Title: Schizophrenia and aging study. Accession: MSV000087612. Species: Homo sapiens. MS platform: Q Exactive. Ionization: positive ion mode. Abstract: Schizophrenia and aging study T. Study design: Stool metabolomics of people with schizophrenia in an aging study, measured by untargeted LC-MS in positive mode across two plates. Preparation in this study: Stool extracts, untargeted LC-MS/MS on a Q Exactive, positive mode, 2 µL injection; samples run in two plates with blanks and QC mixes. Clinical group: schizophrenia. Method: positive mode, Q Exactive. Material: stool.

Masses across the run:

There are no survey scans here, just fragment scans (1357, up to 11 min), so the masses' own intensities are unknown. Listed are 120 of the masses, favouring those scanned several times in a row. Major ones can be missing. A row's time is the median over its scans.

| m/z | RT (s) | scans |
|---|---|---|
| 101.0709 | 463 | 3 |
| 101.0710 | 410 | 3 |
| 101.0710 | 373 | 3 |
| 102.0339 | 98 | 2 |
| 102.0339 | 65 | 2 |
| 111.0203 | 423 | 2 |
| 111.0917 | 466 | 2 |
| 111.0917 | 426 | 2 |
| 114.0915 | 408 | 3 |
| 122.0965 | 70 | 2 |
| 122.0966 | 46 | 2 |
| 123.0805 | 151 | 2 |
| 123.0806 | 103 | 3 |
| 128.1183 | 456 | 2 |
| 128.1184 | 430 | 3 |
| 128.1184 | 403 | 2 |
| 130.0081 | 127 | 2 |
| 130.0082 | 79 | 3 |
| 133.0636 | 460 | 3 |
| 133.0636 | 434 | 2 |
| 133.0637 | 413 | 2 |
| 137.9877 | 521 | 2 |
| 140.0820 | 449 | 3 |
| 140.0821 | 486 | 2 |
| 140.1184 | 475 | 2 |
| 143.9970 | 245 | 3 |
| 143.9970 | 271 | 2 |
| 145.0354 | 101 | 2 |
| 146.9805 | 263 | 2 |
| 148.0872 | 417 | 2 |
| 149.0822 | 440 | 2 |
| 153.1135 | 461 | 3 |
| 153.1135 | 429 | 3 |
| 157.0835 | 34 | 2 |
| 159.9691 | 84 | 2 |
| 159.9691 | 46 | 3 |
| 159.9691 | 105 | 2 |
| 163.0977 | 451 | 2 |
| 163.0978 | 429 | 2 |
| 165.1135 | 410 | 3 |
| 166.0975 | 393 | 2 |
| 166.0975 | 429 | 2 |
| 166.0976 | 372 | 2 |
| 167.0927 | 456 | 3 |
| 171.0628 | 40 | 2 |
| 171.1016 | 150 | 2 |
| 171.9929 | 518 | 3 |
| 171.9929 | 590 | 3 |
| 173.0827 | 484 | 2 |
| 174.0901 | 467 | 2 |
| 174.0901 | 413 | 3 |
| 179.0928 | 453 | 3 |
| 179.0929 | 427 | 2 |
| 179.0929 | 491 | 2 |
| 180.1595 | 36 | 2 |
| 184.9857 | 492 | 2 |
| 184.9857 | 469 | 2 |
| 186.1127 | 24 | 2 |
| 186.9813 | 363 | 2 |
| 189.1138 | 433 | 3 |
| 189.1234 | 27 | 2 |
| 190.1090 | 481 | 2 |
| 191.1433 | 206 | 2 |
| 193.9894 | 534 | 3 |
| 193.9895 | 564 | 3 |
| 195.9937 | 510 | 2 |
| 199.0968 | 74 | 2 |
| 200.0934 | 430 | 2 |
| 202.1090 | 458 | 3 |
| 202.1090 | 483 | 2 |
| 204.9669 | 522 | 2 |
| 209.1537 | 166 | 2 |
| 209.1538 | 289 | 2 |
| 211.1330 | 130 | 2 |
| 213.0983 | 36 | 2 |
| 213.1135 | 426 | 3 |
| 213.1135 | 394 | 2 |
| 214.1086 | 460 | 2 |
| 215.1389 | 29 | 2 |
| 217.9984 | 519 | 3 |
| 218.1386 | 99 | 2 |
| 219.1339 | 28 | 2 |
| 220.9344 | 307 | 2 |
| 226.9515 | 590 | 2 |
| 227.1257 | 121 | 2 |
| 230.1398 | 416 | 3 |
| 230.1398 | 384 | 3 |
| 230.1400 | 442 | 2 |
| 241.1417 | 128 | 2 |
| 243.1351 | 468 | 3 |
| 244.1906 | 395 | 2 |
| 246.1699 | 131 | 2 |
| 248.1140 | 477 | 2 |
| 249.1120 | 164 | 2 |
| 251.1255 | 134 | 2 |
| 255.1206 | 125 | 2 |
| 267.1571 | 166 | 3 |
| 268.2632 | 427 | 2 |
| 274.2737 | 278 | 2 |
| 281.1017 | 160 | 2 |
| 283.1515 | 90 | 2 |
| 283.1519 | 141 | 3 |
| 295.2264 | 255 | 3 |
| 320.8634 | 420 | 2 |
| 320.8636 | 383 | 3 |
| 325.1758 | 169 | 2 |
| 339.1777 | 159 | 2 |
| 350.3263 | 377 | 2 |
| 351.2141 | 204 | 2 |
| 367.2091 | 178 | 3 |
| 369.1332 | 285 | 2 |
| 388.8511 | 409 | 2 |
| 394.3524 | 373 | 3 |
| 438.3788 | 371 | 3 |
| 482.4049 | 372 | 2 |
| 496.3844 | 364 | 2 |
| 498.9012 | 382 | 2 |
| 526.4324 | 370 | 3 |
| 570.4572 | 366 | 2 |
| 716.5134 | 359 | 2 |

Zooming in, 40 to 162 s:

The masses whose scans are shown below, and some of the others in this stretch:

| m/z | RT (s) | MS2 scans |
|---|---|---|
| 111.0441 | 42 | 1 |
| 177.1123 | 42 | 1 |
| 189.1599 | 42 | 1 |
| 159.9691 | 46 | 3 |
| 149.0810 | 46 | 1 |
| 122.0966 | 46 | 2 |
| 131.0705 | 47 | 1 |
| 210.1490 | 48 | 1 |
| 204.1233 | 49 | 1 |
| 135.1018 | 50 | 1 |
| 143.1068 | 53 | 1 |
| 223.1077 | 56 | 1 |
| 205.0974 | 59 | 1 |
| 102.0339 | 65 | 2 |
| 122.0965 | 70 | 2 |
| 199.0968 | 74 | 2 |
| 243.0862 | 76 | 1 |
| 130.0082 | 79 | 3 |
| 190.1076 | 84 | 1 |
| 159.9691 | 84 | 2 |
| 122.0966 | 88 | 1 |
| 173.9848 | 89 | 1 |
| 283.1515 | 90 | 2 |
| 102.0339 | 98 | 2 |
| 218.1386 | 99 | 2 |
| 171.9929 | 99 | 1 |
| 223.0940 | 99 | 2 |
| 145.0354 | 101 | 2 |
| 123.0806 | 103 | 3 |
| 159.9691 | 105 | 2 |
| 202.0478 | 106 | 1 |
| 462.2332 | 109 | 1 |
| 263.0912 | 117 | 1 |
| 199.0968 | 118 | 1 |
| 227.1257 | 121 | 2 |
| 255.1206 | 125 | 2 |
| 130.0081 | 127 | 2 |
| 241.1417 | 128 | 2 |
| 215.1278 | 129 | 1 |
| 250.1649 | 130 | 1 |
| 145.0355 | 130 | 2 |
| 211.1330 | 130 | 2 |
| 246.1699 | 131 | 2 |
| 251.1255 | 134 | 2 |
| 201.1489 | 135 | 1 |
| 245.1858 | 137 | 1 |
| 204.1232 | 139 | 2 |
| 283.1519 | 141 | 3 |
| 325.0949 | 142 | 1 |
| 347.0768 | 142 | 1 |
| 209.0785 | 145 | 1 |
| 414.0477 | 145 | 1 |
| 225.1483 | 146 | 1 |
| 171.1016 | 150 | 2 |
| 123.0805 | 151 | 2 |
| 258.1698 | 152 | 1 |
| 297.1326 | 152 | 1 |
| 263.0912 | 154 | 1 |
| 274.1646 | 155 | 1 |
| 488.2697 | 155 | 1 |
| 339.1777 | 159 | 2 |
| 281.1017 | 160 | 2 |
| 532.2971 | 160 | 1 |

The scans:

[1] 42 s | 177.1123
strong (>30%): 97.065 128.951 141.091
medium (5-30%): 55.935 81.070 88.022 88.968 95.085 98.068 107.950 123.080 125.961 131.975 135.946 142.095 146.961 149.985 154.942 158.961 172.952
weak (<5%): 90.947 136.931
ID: Ion C8H17O4+, likely [M+H]+ of C8H16O4; structure open. Estimated probability 0.97.
Ranked candidates for C8H16O4 [M+H]+:
  6% CC(O)C1(O)CCC(O)OC1C (in silico)
  5% 2,4,6-trimethyloxane-3,4,5-triol, CC1OC(C)C(O)C(C)(O)C1O
  5% 2,3,5,6-tetramethyl-1,4-dioxane-2,5-diol, CC1OC(C)(O)C(C)OC1(C)O
  84% none of these
Fragment ions:
  m/z 81.070 C6H9+
  m/z 95.085 C7H11+
  m/z 97.065 C6H9O+
  m/z 123.080 C8H11O+ (3 H2O lost)
  m/z 141.091 C8H13O2+ (2 H2O lost)

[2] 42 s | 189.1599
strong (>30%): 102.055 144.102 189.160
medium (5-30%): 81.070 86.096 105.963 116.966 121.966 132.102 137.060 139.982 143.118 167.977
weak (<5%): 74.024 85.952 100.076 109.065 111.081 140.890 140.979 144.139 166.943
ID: Composition C9H21N2O2+; not identified further. Estimated probability 0.99. Likely class: Carboxylic acids and derivatives.
Fragment ions:
  m/z 74.024 C2H4NO2+
  m/z 81.070 C6H9+
  m/z 86.096 C5H12N+
  m/z 100.076 C5H10NO+ (C4H11NO lost)
  m/z 102.055 C4H8NO2+ (C5H13N lost)
  m/z 111.081 C7H11O+
  m/z 132.102 C6H14NO2+ (C3H7N lost)
  m/z 143.118 C7H15N2O+ (C2H6O lost)
  m/z 144.102 C7H14NO2+ (C2H7N lost)
  m/z 144.139 C8H18NO+ (CH3NO lost)
  m/z 189.160 C9H21N2O2+ precursor

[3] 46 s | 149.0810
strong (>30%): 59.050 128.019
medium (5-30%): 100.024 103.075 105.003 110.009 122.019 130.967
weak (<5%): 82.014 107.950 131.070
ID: Ion C6H13O4+, likely [M+H]+ of C6H12O4; structure open. Estimated probability 0.95.
Fragment ions:
  m/z 59.050 C3H7O+ (C3H6O3 lost)
  m/z 103.075 C5H11O2+ (CH2O2 lost)
  m/z 131.070 C6H11O3+ (H2O lost)

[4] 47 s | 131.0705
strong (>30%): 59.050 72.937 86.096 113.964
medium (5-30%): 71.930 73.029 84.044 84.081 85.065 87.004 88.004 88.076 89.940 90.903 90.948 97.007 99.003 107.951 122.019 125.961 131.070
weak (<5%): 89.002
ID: By mass alone: 85.065 C5H9O+, 84.044 C4H6NO+, 73.029 C3H5O2+, 59.050 C3H7O+.

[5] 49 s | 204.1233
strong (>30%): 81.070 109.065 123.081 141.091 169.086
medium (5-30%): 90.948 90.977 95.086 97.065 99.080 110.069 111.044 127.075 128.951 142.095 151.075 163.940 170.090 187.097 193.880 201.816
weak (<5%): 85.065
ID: Ion C9H18NO4+, likely [M+NH4]+ of C9H14O4; structure open. Estimated probability 0.97.
Fragment ions:
  m/z 81.070 C6H9+
  m/z 85.065 C5H9O+
  m/z 95.086 C7H11+
  m/z 97.065 C6H9O+
  m/z 99.080 C6H11O+
  m/z 109.065 C7H9O+
  m/z 111.044 C6H7O2+
  m/z 123.081 C8H11O+
  m/z 127.075 C7H11O2+ (C2H7NO2 lost)
  m/z 141.091 C8H13O2+ (CH5NO2 lost)
  m/z 151.075 C9H11O2+ (2 H2O + NH3 lost)
  m/z 169.086 C9H13O3+ (H2O + NH3 lost)
  m/z 187.097 C9H15O4+ (NH3 lost)

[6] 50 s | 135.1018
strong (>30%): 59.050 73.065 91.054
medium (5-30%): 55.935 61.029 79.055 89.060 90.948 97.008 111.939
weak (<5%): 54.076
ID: Ion C6H15O3+, likely [M+H]+ of C6H14O3; structure open. Estimated probability 0.95. Likely class: Organooxygen compounds.
Fragment ions:
  m/z 59.050 C3H7O+ (C3H8O2 lost)
  m/z 61.029 C2H5O2+ (C4H10O lost)
  m/z 73.065 C4H9O+ (C2H6O2 lost)
  m/z 89.060 C4H9O2+ (C2H6O lost)

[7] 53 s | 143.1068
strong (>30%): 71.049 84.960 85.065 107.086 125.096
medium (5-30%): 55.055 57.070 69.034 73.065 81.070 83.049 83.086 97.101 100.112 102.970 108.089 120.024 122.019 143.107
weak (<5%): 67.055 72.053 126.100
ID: Ion C8H15O2+, likely [M+H]+ of C8H14O2; structure open. Estimated probability 0.88.
Fragment ions:
  m/z 55.055 C4H7+ (C4H8O2 lost)
  m/z 57.070 C4H9+ (C4H6O2 lost)
  m/z 67.055 C5H7+ (C3H8O2 lost)
  m/z 69.034 C4H5O+ (C4H10O lost)
  m/z 71.049 C4H7O+ (C4H8O lost)
  m/z 73.065 C4H9O+ (C4H6O lost)
  m/z 81.070 C6H9+ (C2H6O2 lost)
  m/z 83.049 C5H7O+ (C3H8O lost)
  m/z 83.086 C6H11+ (C2H4O2 lost)
  m/z 85.065 C5H9O+ (C3H6O lost)
  m/z 97.101 C7H13+ (CH2O2 lost)
  m/z 107.086 C8H11+ (2 H2O lost)
  m/z 125.096 C8H13O+ (H2O lost)
  m/z 143.107 C8H15O2+ precursor

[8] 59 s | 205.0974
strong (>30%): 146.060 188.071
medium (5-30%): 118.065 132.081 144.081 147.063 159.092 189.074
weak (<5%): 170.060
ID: Tryptophan, C11H12N2O2, [M+H]+, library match (level 2). SMILES NC(Cc1c[nH]c2ccccc12)C(=O)O Could also be O=C(O)CNCc1c[nH]c2ccccc12.
Fragment ions:
  m/z 118.065 C8H8N+ (C3H5NO2 lost)
  m/z 132.081 C9H10N+ (C2H3NO2 lost)
  m/z 144.081 C10H10N+ (CH3NO2 lost)
  m/z 146.060 C9H8NO+ (C2H5NO lost)
  m/z 159.092 C10H11N2+ (CH2O2 lost)
  m/z 170.060 C11H8NO+ (H2O + NH3 lost)
  m/z 188.071 C11H10NO2+ (NH3 lost)

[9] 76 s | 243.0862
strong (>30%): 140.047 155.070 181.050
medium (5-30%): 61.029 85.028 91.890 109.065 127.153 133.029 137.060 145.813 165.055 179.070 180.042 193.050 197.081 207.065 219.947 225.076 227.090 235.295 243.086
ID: Ion C11H15O6+, likely [M+H]+ of C11H14O6; structure open. Estimated probability 0.96.
Ranked candidates for C11H14O6 [M+H]+:
  44% 2,3-dihydroxy-1-(4-hydroxy-3,5-dimethoxyphenyl)propan-1-one, COc1cc(C(=O)C(O)CO)cc(OC)c1O
  56% none of these
Fragment ions:
  m/z 61.029 C2H5O2+
  m/z 85.028 C4H5O2+
  m/z 109.065 C7H9O+
  m/z 133.029 C8H5O2+
  m/z 137.060 C8H9O2+
  m/z 140.047 C7H8O3+•
  m/z 155.070 C8H11O3+ (C3H4O3 lost)
  m/z 165.055 C9H9O3+ (C2H6O3 lost)
  m/z 179.070 C10H11O3+ (CH2O2 + H2O lost)
  m/z 181.050 C9H9O4+ (C2H6O2 lost)
  m/z 193.050 C10H9O4+
  m/z 197.081 C10H13O4+ (CH2O2 lost)
  m/z 207.065 C11H11O4+ (2 H2O lost)
  m/z 225.076 C11H13O5+ (H2O lost)
  m/z 243.086 C11H15O6+ precursor

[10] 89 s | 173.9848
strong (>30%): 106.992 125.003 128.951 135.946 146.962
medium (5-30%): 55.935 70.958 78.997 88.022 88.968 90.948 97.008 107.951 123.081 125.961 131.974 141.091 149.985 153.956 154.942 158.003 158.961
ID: Reads as inorganic or metal-containing ion. Estimated probability 0.80.

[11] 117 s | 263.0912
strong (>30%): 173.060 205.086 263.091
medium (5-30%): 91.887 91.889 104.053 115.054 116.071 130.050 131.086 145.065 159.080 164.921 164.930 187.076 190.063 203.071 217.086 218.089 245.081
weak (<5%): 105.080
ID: Composition C14H15O5+; not identified further. Estimated probability 1.00.
Fragment ions:
  m/z 115.054 C9H7+
  m/z 131.086 C10H11+
  m/z 145.065 C10H9O+
  m/z 159.080 C11H11O+
  m/z 173.060 C11H9O2+ (C3H6O3 lost)
  m/z 187.076 C12H11O2+ (C2H4O3 lost)
  m/z 190.063 C11H10O3+•
  m/z 203.071 C12H11O3+ (C2H4O2 lost)
  m/z 205.086 C12H13O3+ (C2H2O2 lost)
  m/z 217.086 C13H13O3+ (CH2O2 lost)
  m/z 245.081 C14H13O4+ (H2O lost)
  m/z 263.091 C14H15O5+ precursor

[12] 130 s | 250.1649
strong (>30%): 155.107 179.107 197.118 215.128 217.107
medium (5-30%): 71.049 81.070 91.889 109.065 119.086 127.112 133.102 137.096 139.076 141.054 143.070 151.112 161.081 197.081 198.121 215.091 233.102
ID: Ion C11H24NO5+, likely [M+NH4]+ of C11H20O5; structure open. Estimated probability 0.95.
Fragment ions:
  m/z 71.049 C4H7O+
  m/z 81.070 C6H9+
  m/z 109.065 C7H9O+
  m/z 119.086 C9H11+
  m/z 127.112 C8H15O+
  m/z 133.102 C10H13+
  m/z 137.096 C9H13O+
  m/z 139.076 C8H11O2+
  m/z 151.112 C10H15O+
  m/z 155.107 C9H15O2+
  m/z 161.081 C7H13O4+ (C4H11NO lost)
  m/z 179.107 C11H15O2+
  m/z 197.118 C11H17O3+ (2 H2O + NH3 lost)
  m/z 215.128 C11H19O4+ (H2O + NH3 lost)

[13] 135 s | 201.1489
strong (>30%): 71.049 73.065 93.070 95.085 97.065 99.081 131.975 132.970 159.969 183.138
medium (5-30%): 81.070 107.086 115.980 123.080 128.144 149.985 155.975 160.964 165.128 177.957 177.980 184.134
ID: Ion formula probably C11H21O3+. This scan alone may not settle the call. Estimated probability 0.71.
Fragment ions:
  m/z 71.049 C4H7O+
  m/z 73.065 C4H9O+
  m/z 81.070 C6H9+
  m/z 93.070 C7H9+
  m/z 95.085 C7H11+
  m/z 97.065 C6H9O+
  m/z 99.081 C6H11O+
  m/z 107.086 C8H11+
  m/z 123.080 C8H11O+
  m/z 165.128 C11H17O+ (2 H2O lost)
  m/z 183.138 C11H19O2+ (H2O lost)

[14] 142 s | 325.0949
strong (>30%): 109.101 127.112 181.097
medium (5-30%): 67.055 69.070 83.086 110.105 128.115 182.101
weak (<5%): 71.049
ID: By mass alone: 127.112 C8H15O+, 109.101 C8H13+, 83.086 C6H11+, 69.070 C5H9+, 67.055 C5H7+. Tentative formulas, best first: C15H18ClN2O4+, score 0.48.

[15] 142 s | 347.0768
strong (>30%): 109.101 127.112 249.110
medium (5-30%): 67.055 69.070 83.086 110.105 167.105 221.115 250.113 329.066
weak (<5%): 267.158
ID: Ion C12H20NaO8S+, likely [M+Na]+ of C12H20O8S; structure open. Estimated probability 0.85.
Fragment ions:
  m/z 67.055 C5H7+
  m/z 69.070 C5H9+
  m/z 83.086 C6H11+
  m/z 109.101 C8H13+
  m/z 127.112 C8H15O+
  m/z 167.105 C8H16NaO2+
  m/z 221.115 C11H18NaO3+
  m/z 249.110 C12H18NaO4+ (H2O4S lost)
  m/z 329.066 C12H18NaO7S+ (H2O lost)

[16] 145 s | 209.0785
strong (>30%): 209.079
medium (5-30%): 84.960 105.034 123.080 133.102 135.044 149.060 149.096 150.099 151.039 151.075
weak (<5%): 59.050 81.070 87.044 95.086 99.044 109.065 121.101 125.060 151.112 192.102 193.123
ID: Ion C9H14NaO4+, likely [M+Na]+ of C9H14O4; structure open. Another ion of the same compound would help confirm this. Estimated probability 0.84.
Fragment ions:
  m/z 59.050 C3H7O+
  m/z 81.070 C6H9+
  m/z 87.044 C4H7O2+
  m/z 95.086 C7H11+
  m/z 99.044 C5H7O2+
  m/z 105.034 C7H5O+
  m/z 109.065 C7H9O+
  m/z 123.080 C8H11O+ (CH3NaO3 lost)
  m/z 125.060 C7H9O2+ (C2H5NaO2 lost)
  m/z 135.044 C8H7O2+
  m/z 149.060 C9H9O2+
  m/z 151.075 C9H11O2+
  m/z 209.079 C9H14NaO4+ precursor

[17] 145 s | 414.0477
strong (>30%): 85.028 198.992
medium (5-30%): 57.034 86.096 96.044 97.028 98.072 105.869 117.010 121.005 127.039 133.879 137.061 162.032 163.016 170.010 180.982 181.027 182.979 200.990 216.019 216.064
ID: Composition C12H23Cl3NO8+; not identified further. Estimated probability 1.00.
Fragment ions:
  m/z 57.034 C3H5O+
  m/z 85.028 C4H5O2+
  m/z 97.028 C5H5O2+
  m/z 117.010 C5H6ClO+
  m/z 121.005 C4H6ClO2+
  m/z 127.039 C6H7O3+
  m/z 137.061 C8H9O2+
  m/z 162.032 C6H9ClNO2+
  m/z 163.016 C6H8ClO3+
  m/z 180.982 C6H7Cl2O2+
  m/z 181.027 C6H10ClO4+
  m/z 198.992 C6H9Cl2O3+
  m/z 216.019 C6H12Cl2NO3+
  m/z 216.064 C6H15ClNO5+

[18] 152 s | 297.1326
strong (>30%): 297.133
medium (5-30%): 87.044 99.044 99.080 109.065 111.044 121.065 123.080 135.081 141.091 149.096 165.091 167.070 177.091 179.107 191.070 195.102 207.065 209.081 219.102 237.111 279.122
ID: Ion formula probably C15H21O6+. Estimated probability 0.83.
Fragment ions:
  m/z 87.044 C4H7O2+
  m/z 99.044 C5H7O2+
  m/z 99.080 C6H11O+
  m/z 109.065 C7H9O+
  m/z 111.044 C6H7O2+
  m/z 121.065 C8H9O+
  m/z 123.080 C8H11O+
  m/z 135.081 C9H11O+
  m/z 141.091 C8H13O2+
  m/z 149.096 C10H13O+
  m/z 165.091 C10H13O2+
  m/z 167.070 C9H11O3+
  m/z 177.091 C11H13O2+
  m/z 179.107 C11H15O2+
  m/z 191.070 C11H11O3+
  m/z 195.102 C11H15O3+
  m/z 207.065 C11H11O4+ (C4H10O2 lost)
  m/z 209.081 C11H13O4+ (C4H8O2 lost)
  m/z 219.102 C13H15O3+ (C2H6O3 lost)
  m/z 297.133 C15H21O6+ precursor

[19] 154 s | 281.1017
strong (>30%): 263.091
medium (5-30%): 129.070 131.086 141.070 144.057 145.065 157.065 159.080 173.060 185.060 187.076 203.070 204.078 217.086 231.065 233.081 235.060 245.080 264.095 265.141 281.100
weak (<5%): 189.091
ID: Ion C14H17O6+, likely [M+H]+ of C14H16O6; structure open. Estimated probability 0.94.
Fragment ions:
  m/z 129.070 C10H9+
  m/z 131.086 C10H11+
  m/z 141.070 C11H9+
  m/z 145.065 C10H9O+
  m/z 157.065 C11H9O+
  m/z 159.080 C11H11O+
  m/z 173.060 C11H9O2+
  m/z 185.060 C12H9O2+
  m/z 187.076 C12H11O2+ (C2H6O4 lost)
  m/z 189.091 C12H13O2+ (C2H4O4 lost)
  m/z 203.070 C12H11O3+ (C2H6O3 lost)
  m/z 204.078 C12H12O3+•
  m/z 217.086 C13H13O3+ (CH2O2 + H2O lost)
  m/z 231.065 C13H11O4+
  m/z 233.081 C13H13O4+ (CH4O2 lost)
  m/z 235.060 C12H11O5+ (C2H6O lost)
  m/z 245.080 C14H13O4+ (2 H2O lost)
  m/z 263.091 C14H15O5+ (H2O lost)
  m/z 281.100 C14H17O6+ precursor

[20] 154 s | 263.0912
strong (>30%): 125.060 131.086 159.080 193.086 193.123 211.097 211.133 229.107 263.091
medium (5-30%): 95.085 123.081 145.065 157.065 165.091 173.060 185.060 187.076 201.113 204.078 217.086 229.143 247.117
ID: Composition C14H15O5+; not identified further. Estimated probability 0.92.
Fragment ions:
  m/z 95.085 C7H11+
  m/z 123.081 C8H11O+
  m/z 125.060 C7H9O2+
  m/z 131.086 C10H11+
  m/z 145.065 C10H9O+
  m/z 157.065 C11H9O+
  m/z 159.080 C11H11O+
  m/z 165.091 C10H13O2+ (C4H2O3 lost)
  m/z 173.060 C11H9O2+ (C3H6O3 lost)
  m/z 185.060 C12H9O2+ (C2H6O3 lost)
  m/z 187.076 C12H11O2+ (C2H4O3 lost)
  m/z 193.086 C11H13O3+ (C3H2O2 lost)
  m/z 204.078 C12H12O3+•
  m/z 217.086 C13H13O3+ (CH2O2 lost)
  m/z 263.091 C14H15O5+ precursor

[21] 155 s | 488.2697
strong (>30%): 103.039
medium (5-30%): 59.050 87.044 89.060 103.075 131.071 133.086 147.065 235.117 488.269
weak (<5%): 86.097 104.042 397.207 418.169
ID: Ion C20H42NO12+, likely [M+NH4]+ of C20H38O12; structure open. Estimated probability 0.88.
Ranked candidates for C20H38O12 [M+NH4]+:
  15% CCOC(=O)COCCOCCOCCOCCOCCOCCOCCOCC(=O)O (in silico)
  13% COC(=O)CCOCCOCCOCCOCCOCCOCCOCCOCC(=O)O
  4% COC(=O)COCCOCCOCCOCCOCCOCCOCCOCC(=O)OC
  3% CC(=O)OCCOCCOCCOCCOCCOCCOCCOCCOCC(=O)O
  65% none of these
Fragment ions:
  m/z 59.050 C3H7O+
  m/z 87.044 C4H7O2+
  m/z 89.060 C4H9O2+
  m/z 103.039 C4H7O3+
  m/z 103.075 C5H11O2+
  m/z 131.071 C6H11O3+
  m/z 133.086 C6H13O3+
  m/z 147.065 C6H11O4+
  m/z 235.117 C10H19O6+
  m/z 397.207 C17H33O10+ (C3H9NO2 lost)
  m/z 488.269 C20H42NO12+ precursor

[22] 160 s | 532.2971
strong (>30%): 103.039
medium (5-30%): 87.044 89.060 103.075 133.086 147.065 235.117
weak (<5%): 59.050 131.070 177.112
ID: Ion C22H46NO13+, likely [M+NH4]+ of C22H42O13; structure open. Estimated probability 0.98. Likely class: Carboxylic acids and derivatives.
Ranked candidates for C22H42O13 [M+NH4]+:
  26% COC(=O)CCOCCOCCOCCOCCOCCOCCOCCOCCOCC(=O)O
  14% O=CCOCCOCCOCCOCCOCCOCCOCCOCCOCCOCC(=O)O
  9% CC(=O)OCCOCCOCCOCCOCCOCCOCCOCCOCCOCC(=O)O
  51% none of these
Fragment ions:
  m/z 59.050 C3H7O+
  m/z 87.044 C4H7O2+
  m/z 89.060 C4H9O2+
  m/z 103.039 C4H7O3+
  m/z 103.075 C5H11O2+
  m/z 131.070 C6H11O3+
  m/z 133.086 C6H13O3+
  m/z 147.065 C6H11O4+
  m/z 177.112 C8H17O4+
  m/z 235.117 C10H19O6+

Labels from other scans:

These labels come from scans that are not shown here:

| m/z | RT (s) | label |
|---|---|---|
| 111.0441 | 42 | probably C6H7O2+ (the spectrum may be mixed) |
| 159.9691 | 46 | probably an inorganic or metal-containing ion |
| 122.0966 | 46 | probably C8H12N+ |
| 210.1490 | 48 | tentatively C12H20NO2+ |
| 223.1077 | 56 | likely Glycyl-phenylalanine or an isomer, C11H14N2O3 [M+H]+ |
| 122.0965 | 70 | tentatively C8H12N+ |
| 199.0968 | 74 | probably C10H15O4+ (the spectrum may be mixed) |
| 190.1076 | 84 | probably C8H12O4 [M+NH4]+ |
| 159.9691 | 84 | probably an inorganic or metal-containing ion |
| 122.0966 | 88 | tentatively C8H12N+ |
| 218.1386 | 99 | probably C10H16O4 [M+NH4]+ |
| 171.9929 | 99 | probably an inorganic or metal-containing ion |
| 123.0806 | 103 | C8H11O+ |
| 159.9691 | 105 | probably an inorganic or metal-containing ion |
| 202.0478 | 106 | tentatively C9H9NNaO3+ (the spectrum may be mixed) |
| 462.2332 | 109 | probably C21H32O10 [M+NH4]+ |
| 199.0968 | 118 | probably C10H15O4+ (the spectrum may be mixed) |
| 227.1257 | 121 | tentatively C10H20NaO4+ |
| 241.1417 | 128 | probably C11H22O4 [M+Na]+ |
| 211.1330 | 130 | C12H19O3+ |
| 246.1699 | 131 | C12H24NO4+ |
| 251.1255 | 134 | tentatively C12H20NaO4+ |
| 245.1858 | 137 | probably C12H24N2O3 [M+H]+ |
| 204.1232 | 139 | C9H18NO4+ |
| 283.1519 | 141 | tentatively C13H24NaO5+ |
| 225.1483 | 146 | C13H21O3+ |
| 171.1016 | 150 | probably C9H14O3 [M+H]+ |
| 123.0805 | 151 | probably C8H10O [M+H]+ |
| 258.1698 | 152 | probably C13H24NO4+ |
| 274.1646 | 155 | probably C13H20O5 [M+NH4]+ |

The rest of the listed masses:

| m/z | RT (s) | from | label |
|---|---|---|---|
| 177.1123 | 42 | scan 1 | probably C8H16O4 [M+H]+ |
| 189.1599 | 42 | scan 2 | C9H21N2O2+ |
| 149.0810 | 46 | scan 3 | probably C6H12O4 [M+H]+ |
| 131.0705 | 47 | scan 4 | unlabelled |
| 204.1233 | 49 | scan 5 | probably C9H14O4 [M+NH4]+ |
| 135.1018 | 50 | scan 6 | probably C6H14O3 [M+H]+ |
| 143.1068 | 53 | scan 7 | probably C8H14O2 [M+H]+ |
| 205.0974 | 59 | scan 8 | putatively Tryptophan or an isomer, C11H12N2O2 [M+H]+ |
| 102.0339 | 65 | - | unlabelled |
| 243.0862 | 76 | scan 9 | probably C11H14O6 [M+H]+ |
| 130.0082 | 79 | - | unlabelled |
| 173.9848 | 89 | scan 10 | probably an inorganic or metal-containing ion |
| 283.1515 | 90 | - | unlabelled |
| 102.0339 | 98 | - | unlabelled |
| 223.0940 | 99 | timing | probably [M+Na]+ of the molecule that gives 218.1386 (C10H16O4) |
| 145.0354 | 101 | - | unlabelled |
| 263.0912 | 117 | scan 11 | C14H15O5+ |
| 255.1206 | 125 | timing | probably [M+Na]+ of the molecule that gives 250.1649 (C11H20O5) |
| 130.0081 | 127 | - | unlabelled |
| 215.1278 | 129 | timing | probably [M+H-H2O]+ of the molecule that gives 250.1649 (C11H20O5) |
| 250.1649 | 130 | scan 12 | probably C11H20O5 [M+NH4]+ |
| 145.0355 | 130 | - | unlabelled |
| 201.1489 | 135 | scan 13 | tentatively C11H21O3+ |
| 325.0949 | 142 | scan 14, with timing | probably [M+H]+ of the molecule that gives 347.0768 (C12H20O8S) |
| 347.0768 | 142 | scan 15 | probably C12H20O8S [M+Na]+ |
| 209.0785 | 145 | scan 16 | probably C9H14O4 [M+Na]+ |
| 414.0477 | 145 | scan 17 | C12H23Cl3NO8+ |
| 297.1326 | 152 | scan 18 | tentatively C15H21O6+ |
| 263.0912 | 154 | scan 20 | C14H15O5+ |
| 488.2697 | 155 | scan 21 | probably C20H38O12 [M+NH4]+ |
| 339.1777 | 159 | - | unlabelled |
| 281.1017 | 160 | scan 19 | probably C14H16O6 [M+H]+ |
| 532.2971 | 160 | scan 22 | probably C22H42O13 [M+NH4]+ |

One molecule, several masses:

- At 99 s, 2 masses probably come from one molecule, C10H16O4: 218.1386 [M+NH4]+ and 223.0940 [M+Na]+.
- At 130 s, 3 masses probably come from one molecule, C11H20O5: 250.1649 [M+NH4]+, 255.1206 [M+Na]+ and 215.1278 [M+H-H2O]+.
- At 142 s, 2 masses probably come from one molecule, C12H20O8S: 347.0768 [M+Na]+ and 325.0949 [M+H]+.